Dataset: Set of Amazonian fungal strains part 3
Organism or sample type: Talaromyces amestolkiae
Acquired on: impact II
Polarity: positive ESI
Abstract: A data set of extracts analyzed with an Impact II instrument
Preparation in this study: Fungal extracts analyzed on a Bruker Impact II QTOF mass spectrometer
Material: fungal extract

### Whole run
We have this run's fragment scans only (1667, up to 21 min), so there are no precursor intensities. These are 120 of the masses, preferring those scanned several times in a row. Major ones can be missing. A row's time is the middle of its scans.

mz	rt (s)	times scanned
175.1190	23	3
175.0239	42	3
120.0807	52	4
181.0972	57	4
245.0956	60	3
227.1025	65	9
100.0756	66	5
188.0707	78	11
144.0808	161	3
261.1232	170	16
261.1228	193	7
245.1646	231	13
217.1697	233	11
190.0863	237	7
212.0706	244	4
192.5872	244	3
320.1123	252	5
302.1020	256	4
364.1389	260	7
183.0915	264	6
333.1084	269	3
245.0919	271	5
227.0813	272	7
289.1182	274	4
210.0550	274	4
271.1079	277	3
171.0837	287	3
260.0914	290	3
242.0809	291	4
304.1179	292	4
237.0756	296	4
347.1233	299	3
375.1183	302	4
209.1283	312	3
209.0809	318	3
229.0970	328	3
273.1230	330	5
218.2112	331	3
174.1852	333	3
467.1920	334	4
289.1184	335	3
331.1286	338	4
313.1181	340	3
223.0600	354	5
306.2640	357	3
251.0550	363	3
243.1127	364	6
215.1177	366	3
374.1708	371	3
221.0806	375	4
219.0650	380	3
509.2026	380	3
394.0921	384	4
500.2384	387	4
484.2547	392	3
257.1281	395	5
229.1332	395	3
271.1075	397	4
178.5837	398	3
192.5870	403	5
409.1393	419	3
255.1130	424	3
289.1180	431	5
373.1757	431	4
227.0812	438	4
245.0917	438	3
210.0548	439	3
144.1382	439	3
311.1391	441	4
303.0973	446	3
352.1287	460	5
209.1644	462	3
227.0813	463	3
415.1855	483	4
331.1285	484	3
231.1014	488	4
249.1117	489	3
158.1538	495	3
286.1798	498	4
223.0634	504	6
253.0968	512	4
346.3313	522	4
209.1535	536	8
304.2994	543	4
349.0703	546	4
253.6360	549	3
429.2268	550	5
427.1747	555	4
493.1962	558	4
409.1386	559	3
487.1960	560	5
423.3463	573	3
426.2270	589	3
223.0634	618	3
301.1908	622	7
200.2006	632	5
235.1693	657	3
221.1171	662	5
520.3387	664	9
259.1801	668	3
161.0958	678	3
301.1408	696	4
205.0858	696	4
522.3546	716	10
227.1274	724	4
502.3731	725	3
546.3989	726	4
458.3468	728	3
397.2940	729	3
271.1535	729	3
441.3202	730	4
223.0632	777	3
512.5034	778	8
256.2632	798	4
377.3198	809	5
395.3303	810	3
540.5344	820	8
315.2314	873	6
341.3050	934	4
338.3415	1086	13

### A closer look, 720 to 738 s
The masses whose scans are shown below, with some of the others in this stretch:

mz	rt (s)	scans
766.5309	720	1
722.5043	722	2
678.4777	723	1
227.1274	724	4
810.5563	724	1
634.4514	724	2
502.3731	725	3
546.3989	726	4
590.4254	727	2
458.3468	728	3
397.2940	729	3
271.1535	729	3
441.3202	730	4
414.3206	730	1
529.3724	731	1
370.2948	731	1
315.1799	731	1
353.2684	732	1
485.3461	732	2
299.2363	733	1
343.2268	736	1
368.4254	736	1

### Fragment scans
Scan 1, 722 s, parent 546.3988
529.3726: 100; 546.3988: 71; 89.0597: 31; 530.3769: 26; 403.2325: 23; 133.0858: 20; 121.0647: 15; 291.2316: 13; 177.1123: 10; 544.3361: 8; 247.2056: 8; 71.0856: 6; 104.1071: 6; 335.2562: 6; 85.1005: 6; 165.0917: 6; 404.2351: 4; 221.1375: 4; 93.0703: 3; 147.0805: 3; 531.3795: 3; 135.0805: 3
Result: Ion formula probably C29H56NO8+.
Assigned peaks: 71.0856: C5H11+; 85.1005: C6H13+; 121.0647: C8H9O+; 165.0917: C10H13O2+; 247.2056: C17H27O+; 291.2316: C19H31O2+; 403.2325: C20H35O8+ (C9H21N lost); 529.3726: C29H53O8+ (NH3 lost); 546.3988: precursor

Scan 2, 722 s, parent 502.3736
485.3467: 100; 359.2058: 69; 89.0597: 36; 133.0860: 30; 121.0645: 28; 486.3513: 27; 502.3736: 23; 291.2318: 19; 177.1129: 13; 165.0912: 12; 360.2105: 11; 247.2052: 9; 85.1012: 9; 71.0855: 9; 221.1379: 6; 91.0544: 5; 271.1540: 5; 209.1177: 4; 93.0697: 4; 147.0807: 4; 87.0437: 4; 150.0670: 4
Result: Likely formula C27H48O7 ([M+NH4]+, ion C27H52NO7+). Class: Benzene and substituted derivatives.
Assigned peaks: 71.0855: C5H11+; 85.1012: C6H13+; 91.0544: C7H7+; 121.0645: C8H9O+; 165.0912: C10H13O2+; 209.1177: C12H17O3+; 247.2052: C17H27O+; 271.1540: C14H23O5+; 359.2058: C18H31O7+ (C9H21N lost); 485.3467: C27H49O7+ (NH3 lost); 502.3736: precursor
Candidates for C27H48O7 [M+NH4]+, with the chance of each: 21% CCCCCCC(C)(C)c1ccc(OCCOCCOCCOCCOCCOCCO)cc1; 14% CCCCCCCCCc1ccc(OCCOCCOCCOCCOCCOCCO)cc1; 65% not listed

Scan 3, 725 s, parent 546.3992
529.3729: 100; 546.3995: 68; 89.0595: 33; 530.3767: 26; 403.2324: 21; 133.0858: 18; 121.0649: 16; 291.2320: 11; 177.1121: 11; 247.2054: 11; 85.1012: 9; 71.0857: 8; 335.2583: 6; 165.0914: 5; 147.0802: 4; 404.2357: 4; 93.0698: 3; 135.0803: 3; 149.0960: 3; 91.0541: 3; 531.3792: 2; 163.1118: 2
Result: Likely formula C29H52O8 ([M+NH4]+, ion C29H56NO8+).
Assigned peaks: 71.0857: C5H11+; 85.1012: C6H13+; 121.0649: C8H9O+; 147.0802: C10H11O+; 165.0914: C10H13O2+; 247.2054: C17H27O+; 291.2320: C19H31O2+; 403.2324: C20H35O8+ (C9H21N lost); 529.3729: C29H53O8+ (NH3 lost); 546.3995: precursor
Candidates for C29H52O8 [M+NH4]+, with the chance of each: 21% CCCCCCC(C)(C)c1ccc(OCCOCCOCCOCCOCCOCCOCCO)cc1; 12% CCCCCCCCCc1ccc(OCCOCCOCCOCCOCCOCCOCCO)cc1; 67% not listed

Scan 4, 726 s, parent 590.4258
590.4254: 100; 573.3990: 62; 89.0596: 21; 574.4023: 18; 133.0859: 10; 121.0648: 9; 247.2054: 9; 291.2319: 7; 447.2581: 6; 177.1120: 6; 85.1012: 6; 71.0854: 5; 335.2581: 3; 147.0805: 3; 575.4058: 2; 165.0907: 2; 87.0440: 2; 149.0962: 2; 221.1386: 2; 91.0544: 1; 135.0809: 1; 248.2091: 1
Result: Likely formula C31H56O9 ([M+NH4]+, ion C31H60NO9+).
Assigned peaks: 71.0854: C5H11+; 85.1012: C6H13+; 121.0648: C8H9O+; 147.0805: C10H11O+; 247.2054: C17H27O+; 291.2319: C19H31O2+; 447.2581: C22H39O9+ (C9H21N lost); 573.3990: C31H57O9+ (NH3 lost); 590.4254: precursor
Candidates for C31H56O9 [M+NH4]+, with the chance of each: 19% CCCCCCC(C)(C)c1ccc(OCCOCCOCCOCCOCCOCCOCCOCCO)cc1; 18% CCCCCCCCCc1ccc(OCCOCCOCCOCCOCCOCCOCCOCCO)cc1; 63% not listed

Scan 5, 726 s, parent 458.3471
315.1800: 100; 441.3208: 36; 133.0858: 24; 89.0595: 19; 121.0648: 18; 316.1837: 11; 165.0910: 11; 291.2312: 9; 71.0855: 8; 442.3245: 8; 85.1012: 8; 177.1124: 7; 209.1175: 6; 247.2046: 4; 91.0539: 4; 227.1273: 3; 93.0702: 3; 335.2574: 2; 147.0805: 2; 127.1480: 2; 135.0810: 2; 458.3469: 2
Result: Likely formula C25H44O6 ([M+NH4]+, ion C25H48NO6+). Class: Benzene and substituted derivatives.
Assigned peaks: 71.0855: C5H11+; 85.1012: C6H13+; 91.0539: C7H7+; 121.0648: C8H9O+; 165.0910: C10H13O2+; 209.1175: C12H17O3+; 315.1800: C16H27O6+ (C9H21N lost); 441.3208: C25H45O6+ (NH3 lost); 458.3469: precursor
Candidates for C25H44O6 [M+NH4]+, with the chance of each: 28% CCCCCCC(C)(C)c1ccc(OCCOCCOCCOCCOCCO)cc1; 14% CCCCCCCCCc1ccc(OCCOCCOCCOCCOCCO)cc1; 58% not listed

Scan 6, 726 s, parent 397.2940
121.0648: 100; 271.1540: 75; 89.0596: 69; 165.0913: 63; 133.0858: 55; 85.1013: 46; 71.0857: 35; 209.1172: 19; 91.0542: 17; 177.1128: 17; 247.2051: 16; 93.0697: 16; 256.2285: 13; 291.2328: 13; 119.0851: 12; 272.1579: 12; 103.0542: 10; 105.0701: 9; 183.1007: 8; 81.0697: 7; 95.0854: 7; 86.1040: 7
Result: Likely formula C23H40O5 ([M+H]+, ion C23H41O5+).
Assigned peaks: 71.0857: C5H11+; 81.0697: C6H9+; 85.1013: C6H13+; 91.0542: C7H7+; 93.0697: C7H9+; 95.0854: C7H11+; 103.0542: C8H7+; 105.0701: C8H9+; 119.0851: C9H11+; 121.0648: C8H9O+; 165.0913: C10H13O2+; 183.1007: C10H15O3+; 209.1172: C12H17O3+ (C11H24O2 lost); 247.2051: C17H27O+ (C6H14O4 lost); 271.1540: C14H23O5+ (C9H18 lost); 291.2328: C19H31O2+ (C4H10O3 lost)
Candidates for C23H40O5 [M+H]+, with the chance of each: 25% CCCCCCC(C)(C)c1ccc(OCCOCCOCCOCCO)cc1; 19% nonoxynol 4, CCCCCCCCCc1ccc(OCCOCCOCCOCCO)cc1; 56% not listed

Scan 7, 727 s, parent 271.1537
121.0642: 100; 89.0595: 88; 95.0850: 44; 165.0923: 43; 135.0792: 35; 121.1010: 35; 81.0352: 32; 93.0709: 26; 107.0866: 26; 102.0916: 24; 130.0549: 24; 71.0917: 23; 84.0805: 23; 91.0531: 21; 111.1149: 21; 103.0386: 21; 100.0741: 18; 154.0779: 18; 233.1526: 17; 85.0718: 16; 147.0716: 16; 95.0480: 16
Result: Fragments with one fitting formula: 121.1010 C9H13+, 103.0386 C4H7O3+, 102.0916 C5H12NO+, 95.0850 C7H11+, 89.0595 C4H9O2+, 84.0805 C5H10N+.

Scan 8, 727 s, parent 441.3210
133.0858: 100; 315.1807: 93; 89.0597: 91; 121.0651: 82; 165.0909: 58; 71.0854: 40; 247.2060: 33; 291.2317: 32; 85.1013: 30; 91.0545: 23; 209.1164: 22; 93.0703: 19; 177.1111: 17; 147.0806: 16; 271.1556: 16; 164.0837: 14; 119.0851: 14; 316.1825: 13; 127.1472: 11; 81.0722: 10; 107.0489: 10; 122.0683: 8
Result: Comes out with scan 5, and together they fit one molecule, C25H44O6, as [M+NH4]+ there and [M+H]+ here. That would make the ion C25H45O6+.
Assigned peaks: 71.0854: C5H11+; 85.1013: C6H13+; 91.0545: C7H7+; 93.0703: C7H9+; 107.0489: C7H7O+; 119.0851: C9H11+; 121.0651: C8H9O+; 147.0806: C10H11O+; 164.0837: C10H12O2+•; 165.0909: C10H13O2+; 209.1164: C12H17O3+; 247.2060: C17H27O+ (C8H18O5 lost); 291.2317: C19H31O2+ (C6H14O4 lost); 315.1807: C16H27O6+ (C9H18 lost)
Candidates for C25H44O6 [M+H]+, with the chance of each: 23% CCCCCCC(C)(C)c1ccc(OCCOCCOCCOCCOCCO)cc1; 22% CCCCCCCCCc1ccc(OCCOCCOCCOCCOCCO)cc1; 55% not listed

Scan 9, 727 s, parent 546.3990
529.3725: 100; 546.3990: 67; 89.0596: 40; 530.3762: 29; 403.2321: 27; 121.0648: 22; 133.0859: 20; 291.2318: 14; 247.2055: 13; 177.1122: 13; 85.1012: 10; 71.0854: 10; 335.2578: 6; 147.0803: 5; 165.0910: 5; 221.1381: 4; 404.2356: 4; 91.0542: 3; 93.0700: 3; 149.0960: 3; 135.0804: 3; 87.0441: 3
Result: Likely formula C29H52O8 ([M+NH4]+, ion C29H56NO8+).
Assigned peaks: 71.0854: C5H11+; 85.1012: C6H13+; 121.0648: C8H9O+; 147.0803: C10H11O+; 165.0910: C10H13O2+; 247.2055: C17H27O+; 291.2318: C19H31O2+; 403.2321: C20H35O8+ (C9H21N lost); 529.3725: C29H53O8+ (NH3 lost); 546.3990: precursor
Candidates for C29H52O8 [M+NH4]+, with the chance of each: 21% CCCCCCC(C)(C)c1ccc(OCCOCCOCCOCCOCCOCCOCCO)cc1; 12% CCCCCCCCCc1ccc(OCCOCCOCCOCCOCCOCCOCCO)cc1; 67% not listed

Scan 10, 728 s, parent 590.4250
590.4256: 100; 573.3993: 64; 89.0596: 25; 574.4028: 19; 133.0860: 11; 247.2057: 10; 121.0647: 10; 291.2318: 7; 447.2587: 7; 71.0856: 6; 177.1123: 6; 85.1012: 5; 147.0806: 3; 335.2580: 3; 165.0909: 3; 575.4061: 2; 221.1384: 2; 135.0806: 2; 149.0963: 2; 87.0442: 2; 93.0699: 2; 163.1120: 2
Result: Likely formula C31H56O9 ([M+NH4]+, ion C31H60NO9+).
Assigned peaks: 71.0856: C5H11+; 85.1012: C6H13+; 121.0647: C8H9O+; 147.0806: C10H11O+; 247.2057: C17H27O+; 291.2318: C19H31O2+; 447.2587: C22H39O9+ (C9H21N lost); 573.3993: C31H57O9+ (NH3 lost); 590.4256: precursor
Candidates for C31H56O9 [M+NH4]+, with the chance of each: 19% CCCCCCC(C)(C)c1ccc(OCCOCCOCCOCCOCCOCCOCCOCCO)cc1; 18% CCCCCCCCCc1ccc(OCCOCCOCCOCCOCCOCCOCCOCCO)cc1; 63% not listed

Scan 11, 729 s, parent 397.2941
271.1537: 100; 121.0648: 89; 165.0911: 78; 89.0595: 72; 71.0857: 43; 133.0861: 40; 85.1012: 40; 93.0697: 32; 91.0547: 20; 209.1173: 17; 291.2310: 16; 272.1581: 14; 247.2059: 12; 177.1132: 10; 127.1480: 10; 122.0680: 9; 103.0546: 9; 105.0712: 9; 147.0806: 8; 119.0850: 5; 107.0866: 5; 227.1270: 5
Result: Likely formula C23H40O5 ([M+H]+, ion C23H41O5+).
Assigned peaks: 71.0857: C5H11+; 85.1012: C6H13+; 91.0547: C7H7+; 93.0697: C7H9+; 103.0546: C8H7+; 119.0850: C9H11+; 121.0648: C8H9O+; 127.1480: C9H19+; 147.0806: C10H11O+; 165.0911: C10H13O2+; 209.1173: C12H17O3+ (C11H24O2 lost); 227.1270: C12H19O4+ (C11H22O lost); 247.2059: C17H27O+ (C6H14O4 lost); 271.1537: C14H23O5+ (C9H18 lost); 291.2310: C19H31O2+ (C4H10O3 lost)
Candidates for C23H40O5 [M+H]+, with the chance of each: 8% CCCCCCC(C)(C)c1ccc(OCCOCCOCCOCCO)cc1; 7% nonoxynol 4, CCCCCCCCCc1ccc(OCCOCCOCCOCCO)cc1; 85% not listed

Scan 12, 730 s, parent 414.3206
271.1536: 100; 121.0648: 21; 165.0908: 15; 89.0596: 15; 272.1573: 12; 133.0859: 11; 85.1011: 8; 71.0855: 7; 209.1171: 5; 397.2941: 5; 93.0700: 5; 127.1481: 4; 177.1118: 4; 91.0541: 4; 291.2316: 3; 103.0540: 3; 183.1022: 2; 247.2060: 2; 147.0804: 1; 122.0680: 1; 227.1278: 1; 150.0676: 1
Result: Comes out with scan 6, and the two masses fit one molecule, C23H40O5, as [M+H]+ there and [M+NH4]+ here. The ion is then C23H44NO5+.
Assigned peaks: 71.0855: C5H11+; 85.1011: C6H13+; 93.0700: C7H9+; 121.0648: C8H9O+; 127.1481: C9H19+; 165.0908: C10H13O2+; 209.1171: C12H17O3+; 271.1536: C14H23O5+ (C9H21N lost); 397.2941: C23H41O5+ (NH3 lost)

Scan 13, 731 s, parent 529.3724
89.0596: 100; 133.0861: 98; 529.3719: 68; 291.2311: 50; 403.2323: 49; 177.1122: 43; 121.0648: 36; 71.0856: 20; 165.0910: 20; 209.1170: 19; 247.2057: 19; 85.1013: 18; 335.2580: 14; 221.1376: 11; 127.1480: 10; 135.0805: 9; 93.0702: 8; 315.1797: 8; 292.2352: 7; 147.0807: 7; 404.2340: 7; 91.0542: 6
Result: Appears at about the same time as scan 3, and together they fit one molecule, C29H52O8, as [M+NH4]+ there and [M+H]+ here. That would make the ion C29H53O8+.
Assigned peaks: 71.0856: C5H11+; 85.1013: C6H13+; 91.0542: C7H7+; 93.0702: C7H9+; 121.0648: C8H9O+; 127.1480: C9H19+; 135.0805: C9H11O+; 147.0807: C10H11O+; 165.0910: C10H13O2+; 209.1170: C12H17O3+; 247.2057: C17H27O+; 291.2311: C19H31O2+; 315.1797: C16H27O6+; 335.2580: C21H35O3+ (C8H18O5 lost); 403.2323: C20H35O8+ (C9H18 lost); 529.3719: precursor
Candidates for C29H52O8 [M+H]+, with the chance of each: 9% CCCCCCC(C)(C)c1ccc(OCCOCCOCCOCCOCCOCCOCCO)cc1; 8% CCCCCCCCCc1ccc(OCCOCCOCCOCCOCCOCCOCCO)cc1; 83% not listed

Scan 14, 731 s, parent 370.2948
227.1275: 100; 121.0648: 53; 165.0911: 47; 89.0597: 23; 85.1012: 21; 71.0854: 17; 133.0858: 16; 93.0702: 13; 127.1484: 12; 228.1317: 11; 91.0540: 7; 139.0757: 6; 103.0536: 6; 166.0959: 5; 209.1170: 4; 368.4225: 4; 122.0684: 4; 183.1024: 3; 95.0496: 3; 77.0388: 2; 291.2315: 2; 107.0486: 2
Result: Likely formula C21H36O4 ([M+NH4]+, ion C21H40NO4+). Class: Phenol ethers.
Assigned peaks: 71.0854: C5H11+; 85.1012: C6H13+; 91.0540: C7H7+; 93.0702: C7H9+; 103.0536: C8H7+; 121.0648: C8H9O+; 127.1484: C9H19+; 139.0757: C8H11O2+; 165.0911: C10H13O2+; 227.1275: C12H19O4+ (C9H21N lost)
Candidates for C21H36O4 [M+NH4]+, with the chance of each: 29% CCCCCCC(C)(C)c1ccc(OCCOCCOCCO)cc1; 71% not listed

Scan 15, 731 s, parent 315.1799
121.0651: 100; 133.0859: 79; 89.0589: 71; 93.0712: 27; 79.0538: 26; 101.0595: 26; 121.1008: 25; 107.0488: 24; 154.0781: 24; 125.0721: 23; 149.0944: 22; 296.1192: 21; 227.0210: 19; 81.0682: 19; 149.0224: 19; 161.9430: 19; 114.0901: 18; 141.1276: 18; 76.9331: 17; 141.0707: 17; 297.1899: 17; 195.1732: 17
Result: Ion formula probably C16H27O6+.

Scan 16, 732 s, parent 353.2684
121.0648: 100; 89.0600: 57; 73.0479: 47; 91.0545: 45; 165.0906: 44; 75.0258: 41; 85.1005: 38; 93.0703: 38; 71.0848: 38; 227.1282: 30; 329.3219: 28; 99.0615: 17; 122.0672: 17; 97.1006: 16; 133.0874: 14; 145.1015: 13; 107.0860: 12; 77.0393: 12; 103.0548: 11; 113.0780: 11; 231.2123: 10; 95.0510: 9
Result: Elutes with scan 14, and the two masses fit one molecule, C21H36O4, as [M+NH4]+ there and [M+H]+ here. That would make the ion C21H37O4+.
Assigned peaks: 71.0848: C5H11+; 77.0393: C6H5+; 85.1005: C6H13+; 91.0545: C7H7+; 93.0703: C7H9+; 97.1006: C7H13+; 103.0548: C8H7+; 107.0860: C8H11+; 121.0648: C8H9O+; 145.1015: C11H13+; 165.0906: C10H13O2+ (C11H24O2 lost); 227.1282: C12H19O4+ (C9H18 lost)

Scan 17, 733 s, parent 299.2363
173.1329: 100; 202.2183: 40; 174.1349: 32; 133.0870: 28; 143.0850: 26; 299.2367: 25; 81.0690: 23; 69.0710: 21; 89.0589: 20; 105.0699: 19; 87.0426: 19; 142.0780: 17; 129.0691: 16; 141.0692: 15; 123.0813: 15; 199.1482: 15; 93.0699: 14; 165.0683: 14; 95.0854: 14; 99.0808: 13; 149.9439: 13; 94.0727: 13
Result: Ion formula probably C21H31O+.

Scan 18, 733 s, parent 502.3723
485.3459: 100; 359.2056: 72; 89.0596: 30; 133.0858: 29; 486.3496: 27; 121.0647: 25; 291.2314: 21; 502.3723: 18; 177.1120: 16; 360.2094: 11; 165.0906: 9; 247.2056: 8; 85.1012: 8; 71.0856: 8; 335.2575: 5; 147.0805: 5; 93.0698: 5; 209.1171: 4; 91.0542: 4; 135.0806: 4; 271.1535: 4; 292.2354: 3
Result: Likely formula C27H48O7 ([M+NH4]+, ion C27H52NO7+). Class: Benzene and substituted derivatives.
Assigned peaks: 71.0856: C5H11+; 85.1012: C6H13+; 93.0698: C7H9+; 121.0647: C8H9O+; 147.0805: C10H11O+; 165.0906: C10H13O2+; 209.1171: C12H17O3+; 247.2056: C17H27O+; 359.2056: C18H31O7+ (C9H21N lost); 485.3459: C27H49O7+ (NH3 lost); 502.3723: precursor
Candidates for C27H48O7 [M+NH4]+, with the chance of each: 21% CCCCCCC(C)(C)c1ccc(OCCOCCOCCOCCOCCOCCO)cc1; 14% CCCCCCCCCc1ccc(OCCOCCOCCOCCOCCOCCO)cc1; 65% not listed

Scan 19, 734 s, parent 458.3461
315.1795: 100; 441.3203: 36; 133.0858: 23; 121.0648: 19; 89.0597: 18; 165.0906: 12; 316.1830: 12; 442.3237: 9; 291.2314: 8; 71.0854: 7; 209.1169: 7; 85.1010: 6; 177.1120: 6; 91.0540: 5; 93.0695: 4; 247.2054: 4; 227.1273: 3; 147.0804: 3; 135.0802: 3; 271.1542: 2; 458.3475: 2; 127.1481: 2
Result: Likely formula C25H44O6 ([M+NH4]+, ion C25H48NO6+). Class: Benzene and substituted derivatives.
Assigned peaks: 71.0854: C5H11+; 85.1010: C6H13+; 91.0540: C7H7+; 93.0695: C7H9+; 121.0648: C8H9O+; 165.0906: C10H13O2+; 209.1169: C12H17O3+; 247.2054: C17H27O+; 315.1795: C16H27O6+ (C9H21N lost); 441.3203: C25H45O6+ (NH3 lost); 458.3475: precursor
Candidates for C25H44O6 [M+NH4]+, with the chance of each: 28% CCCCCCC(C)(C)c1ccc(OCCOCCOCCOCCOCCO)cc1; 14% CCCCCCCCCc1ccc(OCCOCCOCCOCCOCCO)cc1; 58% not listed

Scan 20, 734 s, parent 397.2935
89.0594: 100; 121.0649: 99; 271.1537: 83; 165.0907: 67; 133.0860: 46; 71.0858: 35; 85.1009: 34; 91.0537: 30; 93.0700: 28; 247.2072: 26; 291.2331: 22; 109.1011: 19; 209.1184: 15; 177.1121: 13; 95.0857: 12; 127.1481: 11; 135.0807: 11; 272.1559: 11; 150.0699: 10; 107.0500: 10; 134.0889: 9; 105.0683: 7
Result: Likely formula C23H40O5 ([M+H]+, ion C23H41O5+).
Assigned peaks: 71.0858: C5H11+; 85.1009: C6H13+; 91.0537: C7H7+; 93.0700: C7H9+; 95.0857: C7H11+; 107.0500: C7H7O+; 109.1011: C8H13+; 121.0649: C8H9O+; 127.1481: C9H19+; 135.0807: C9H11O+; 165.0907: C10H13O2+; 271.1537: C14H23O5+ (C9H18 lost); 291.2331: C19H31O2+ (C4H10O3 lost)
Candidates for C23H40O5 [M+H]+, with the chance of each: 25% CCCCCCC(C)(C)c1ccc(OCCOCCOCCOCCO)cc1; 19% nonoxynol 4, CCCCCCCCCc1ccc(OCCOCCOCCOCCO)cc1; 56% not listed

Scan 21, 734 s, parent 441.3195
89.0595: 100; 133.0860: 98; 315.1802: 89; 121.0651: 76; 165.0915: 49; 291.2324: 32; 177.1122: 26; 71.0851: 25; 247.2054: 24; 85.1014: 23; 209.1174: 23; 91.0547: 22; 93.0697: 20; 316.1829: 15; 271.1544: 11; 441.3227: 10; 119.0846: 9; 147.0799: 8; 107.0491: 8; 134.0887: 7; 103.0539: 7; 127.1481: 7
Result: Elutes with scan 5, and together they fit one molecule, C25H44O6, as [M+NH4]+ there and [M+H]+ here. That would make the ion C25H45O6+.
Assigned peaks: 71.0851: C5H11+; 85.1014: C6H13+; 91.0547: C7H7+; 93.0697: C7H9+; 103.0539: C8H7+; 107.0491: C7H7O+; 119.0846: C9H11+; 121.0651: C8H9O+; 127.1481: C9H19+; 147.0799: C10H11O+; 165.0915: C10H13O2+; 209.1174: C12H17O3+; 247.2054: C17H27O+ (C8H18O5 lost); 271.1544: C14H23O5+ (C11H22O lost); 291.2324: C19H31O2+ (C6H14O4 lost); 315.1802: C16H27O6+ (C9H18 lost); 441.3227: precursor
Candidates for C25H44O6 [M+H]+, with the chance of each: 23% CCCCCCC(C)(C)c1ccc(OCCOCCOCCOCCOCCO)cc1; 22% CCCCCCCCCc1ccc(OCCOCCOCCOCCOCCO)cc1; 55% not listed

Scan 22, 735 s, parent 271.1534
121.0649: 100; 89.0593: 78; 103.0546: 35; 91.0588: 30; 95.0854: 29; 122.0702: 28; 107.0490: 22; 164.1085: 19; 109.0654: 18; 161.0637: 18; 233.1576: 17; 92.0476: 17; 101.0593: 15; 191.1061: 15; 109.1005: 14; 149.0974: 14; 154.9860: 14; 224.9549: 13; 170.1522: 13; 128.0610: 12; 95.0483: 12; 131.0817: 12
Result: Likely formula C14H22O5 ([M+H]+, ion C14H23O5+).
Assigned peaks: 89.0593: C4H9O2+ (C10H14O3 lost); 95.0483: C6H7O+ (C8H16O4 lost); 95.0854: C7H11+ (C7H12O5 lost); 101.0593: C5H9O2+ (C9H14O3 lost); 103.0546: C8H7+; 107.0490: C7H7O+ (C7H16O4 lost); 109.0654: C7H9O+ (C7H14O4 lost); 109.1005: C8H13+ (C6H10O5 lost); 121.0649: C8H9O+ (C6H14O4 lost); 191.1061: C12H15O2+
Candidates for C14H22O5 [M+H]+, with the chance of each: 42% 2-[2-[2-(2-phenoxyethoxy)ethoxy]ethoxy]ethanol, OCCOCCOCCOCCOc1ccccc1; 58% not listed

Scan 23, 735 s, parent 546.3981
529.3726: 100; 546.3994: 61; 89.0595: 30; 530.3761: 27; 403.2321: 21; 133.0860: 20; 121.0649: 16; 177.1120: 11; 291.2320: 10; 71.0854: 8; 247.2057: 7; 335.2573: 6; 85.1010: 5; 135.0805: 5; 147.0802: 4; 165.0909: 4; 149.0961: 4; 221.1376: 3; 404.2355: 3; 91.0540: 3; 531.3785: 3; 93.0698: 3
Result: Likely formula C29H52O8 ([M+NH4]+, ion C29H56NO8+).
Assigned peaks: 71.0854: C5H11+; 85.1010: C6H13+; 121.0649: C8H9O+; 135.0805: C9H11O+; 147.0802: C10H11O+; 165.0909: C10H13O2+; 247.2057: C17H27O+; 291.2320: C19H31O2+; 403.2321: C20H35O8+ (C9H21N lost); 529.3726: C29H53O8+ (NH3 lost); 546.3994: precursor
Candidates for C29H52O8 [M+NH4]+, with the chance of each: 21% CCCCCCC(C)(C)c1ccc(OCCOCCOCCOCCOCCOCCOCCO)cc1; 12% CCCCCCCCCc1ccc(OCCOCCOCCOCCOCCOCCOCCO)cc1; 67% not listed

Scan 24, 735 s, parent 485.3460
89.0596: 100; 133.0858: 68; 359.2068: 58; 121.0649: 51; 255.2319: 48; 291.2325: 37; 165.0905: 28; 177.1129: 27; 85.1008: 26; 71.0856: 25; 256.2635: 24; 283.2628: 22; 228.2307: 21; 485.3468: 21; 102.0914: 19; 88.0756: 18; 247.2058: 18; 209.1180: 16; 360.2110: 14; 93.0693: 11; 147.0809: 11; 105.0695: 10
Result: [M+H]+ of C27H48O7; a weak lead is CCCCCCCCCc1ccc(OCCOCCOCCOCCOCCOCCO)cc1 or something close to it. Class: Benzene and substituted derivatives.
Assigned peaks: 71.0856: C5H11+; 85.1008: C6H13+; 93.0693: C7H9+; 105.0695: C8H9+; 121.0649: C8H9O+; 147.0809: C10H11O+; 165.0905: C10H13O2+; 209.1180: C12H17O3+; 247.2058: C17H27O+; 255.2319: C16H31O2+; 283.2628: C18H35O2+; 291.2325: C19H31O2+ (C8H18O5 lost); 359.2068: C18H31O7+ (C9H18 lost); 485.3468: precursor
Candidates for C27H48O7 [M+H]+, with the chance of each: 11% CCCCCCCCCc1ccc(OCCOCCOCCOCCOCCOCCO)cc1; 11% CCCCCCC(C)(C)c1ccc(OCCOCCOCCOCCOCCOCCO)cc1; 78% not listed

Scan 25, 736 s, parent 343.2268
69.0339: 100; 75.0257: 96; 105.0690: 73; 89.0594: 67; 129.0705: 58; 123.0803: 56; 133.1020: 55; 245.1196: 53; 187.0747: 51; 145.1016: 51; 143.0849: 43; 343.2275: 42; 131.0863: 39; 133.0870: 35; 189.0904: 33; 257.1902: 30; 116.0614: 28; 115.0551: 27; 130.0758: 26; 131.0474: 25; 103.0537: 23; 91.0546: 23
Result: Composition C22H31O3+; not identified further.
Assigned peaks: 69.0339: C4H5O+; 91.0546: C7H7+; 103.0537: C8H7+; 105.0690: C8H9+; 115.0551: C9H7+; 116.0614: C9H8+•; 123.0803: C8H11O+; 129.0705: C10H9+; 131.0863: C10H11+; 133.1020: C10H13+; 143.0849: C11H11+; 145.1016: C11H13+ (C11H18O3 lost); 187.0747: C12H11O2+ (C10H20O lost); 189.0904: C12H13O2+ (C10H18O lost); 257.1902: C18H25O+ (C4H6O2 lost); 343.2275: precursor
Candidates for C22H32O4 [M+H-H2O]+, with the chance of each: 10% Iloprost, CC#CCC(C)C(O)C=CC1C(O)CC2CC(=CCCCC(=O)O)CC21; 90% not listed

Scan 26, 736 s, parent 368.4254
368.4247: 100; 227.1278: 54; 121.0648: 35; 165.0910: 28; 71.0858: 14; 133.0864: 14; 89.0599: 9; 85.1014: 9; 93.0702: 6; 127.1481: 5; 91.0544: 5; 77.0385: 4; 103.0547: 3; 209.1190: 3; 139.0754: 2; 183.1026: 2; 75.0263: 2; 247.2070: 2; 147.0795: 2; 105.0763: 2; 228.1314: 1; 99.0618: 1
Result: Fragments with one fitting formula: 133.0864 C6H13O3+, 127.1481 C9H19+, 121.0648 C8H9O+, 103.0547 C8H7+, 93.0702 C7H9+, 91.0544 C7H7+, 89.0599 C4H9O2+, 85.1014 C6H13+, 77.0385 C6H5+, 71.0858 C5H11+.

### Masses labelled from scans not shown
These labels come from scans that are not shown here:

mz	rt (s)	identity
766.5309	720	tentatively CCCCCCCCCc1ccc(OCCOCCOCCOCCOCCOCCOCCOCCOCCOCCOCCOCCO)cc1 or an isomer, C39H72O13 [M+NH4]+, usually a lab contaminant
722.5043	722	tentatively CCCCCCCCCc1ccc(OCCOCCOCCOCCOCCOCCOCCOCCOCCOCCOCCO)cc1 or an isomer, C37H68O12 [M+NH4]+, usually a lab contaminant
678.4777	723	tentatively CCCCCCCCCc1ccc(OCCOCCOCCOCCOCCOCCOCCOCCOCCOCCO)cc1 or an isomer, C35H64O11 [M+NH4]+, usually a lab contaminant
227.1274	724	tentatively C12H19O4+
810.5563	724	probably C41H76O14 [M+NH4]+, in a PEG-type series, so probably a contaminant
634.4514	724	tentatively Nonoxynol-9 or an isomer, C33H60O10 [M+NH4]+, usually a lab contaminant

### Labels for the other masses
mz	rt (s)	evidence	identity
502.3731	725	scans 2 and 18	probably C27H48O7 [M+NH4]+, in a PEG-type series, so probably a contaminant
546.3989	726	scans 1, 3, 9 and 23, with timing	probably [M+NH4]+ of the molecule that gives 529.3724 (C29H52O8), in a PEG-type series, so probably a contaminant
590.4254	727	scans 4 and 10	probably C31H56O9 [M+NH4]+, in a PEG-type series, so probably a contaminant
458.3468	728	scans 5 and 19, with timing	probably [M+NH4]+ of the molecule that gives 441.3202 (C25H44O6), in a PEG-type series, so probably a contaminant
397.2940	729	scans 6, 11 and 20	probably C23H40O5 [M+H]+, in a PEG-type series, so probably a contaminant
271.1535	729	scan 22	probably C14H22O5 [M+H]+
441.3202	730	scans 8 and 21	probably C25H44O6 [M+H]+, in a PEG-type series, so probably a contaminant
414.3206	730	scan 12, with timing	probably [M+NH4]+ of the molecule that gives 397.2940 (C23H40O5), in a PEG-type series, so probably a contaminant
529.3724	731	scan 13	probably C29H52O8 [M+H]+, in a PEG-type series, so probably a contaminant
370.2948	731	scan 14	probably C21H36O4 [M+NH4]+, in a PEG-type series, so probably a contaminant
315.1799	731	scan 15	tentatively C16H27O6+
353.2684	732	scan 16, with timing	probably [M+H]+ of the molecule that gives 370.2948 (C21H36O4), in a PEG-type series, so probably a contaminant
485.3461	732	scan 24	tentatively CCCCCCCCCc1ccc(OCCOCCOCCOCCOCCOCCO)cc1 or an isomer, C27H48O7 [M+H]+, usually a lab contaminant
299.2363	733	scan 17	tentatively C21H31O+
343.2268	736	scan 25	C22H31O3+
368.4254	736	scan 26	unknown

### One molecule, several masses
- At 729 s, 2 masses probably come from one molecule, C23H40O5, in a PEG-type series, so probably a contaminant: 397.2940 [M+H]+ and 414.3206 [M+NH4]+.
- At 730 s, 2 masses probably come from one molecule, C25H44O6, in a PEG-type series, so probably a contaminant: 441.3202 [M+H]+ and 458.3468 [M+NH4]+.
- At 731 s, 2 masses probably come from one molecule, C29H52O8, in a PEG-type series, so probably a contaminant: 529.3724 [M+H]+ and 546.3989 [M+NH4]+.
- At 731 s, 2 masses probably come from one molecule, C21H36O4, in a PEG-type series, so probably a contaminant: 370.2948 [M+NH4]+ and 353.2684 [M+H]+.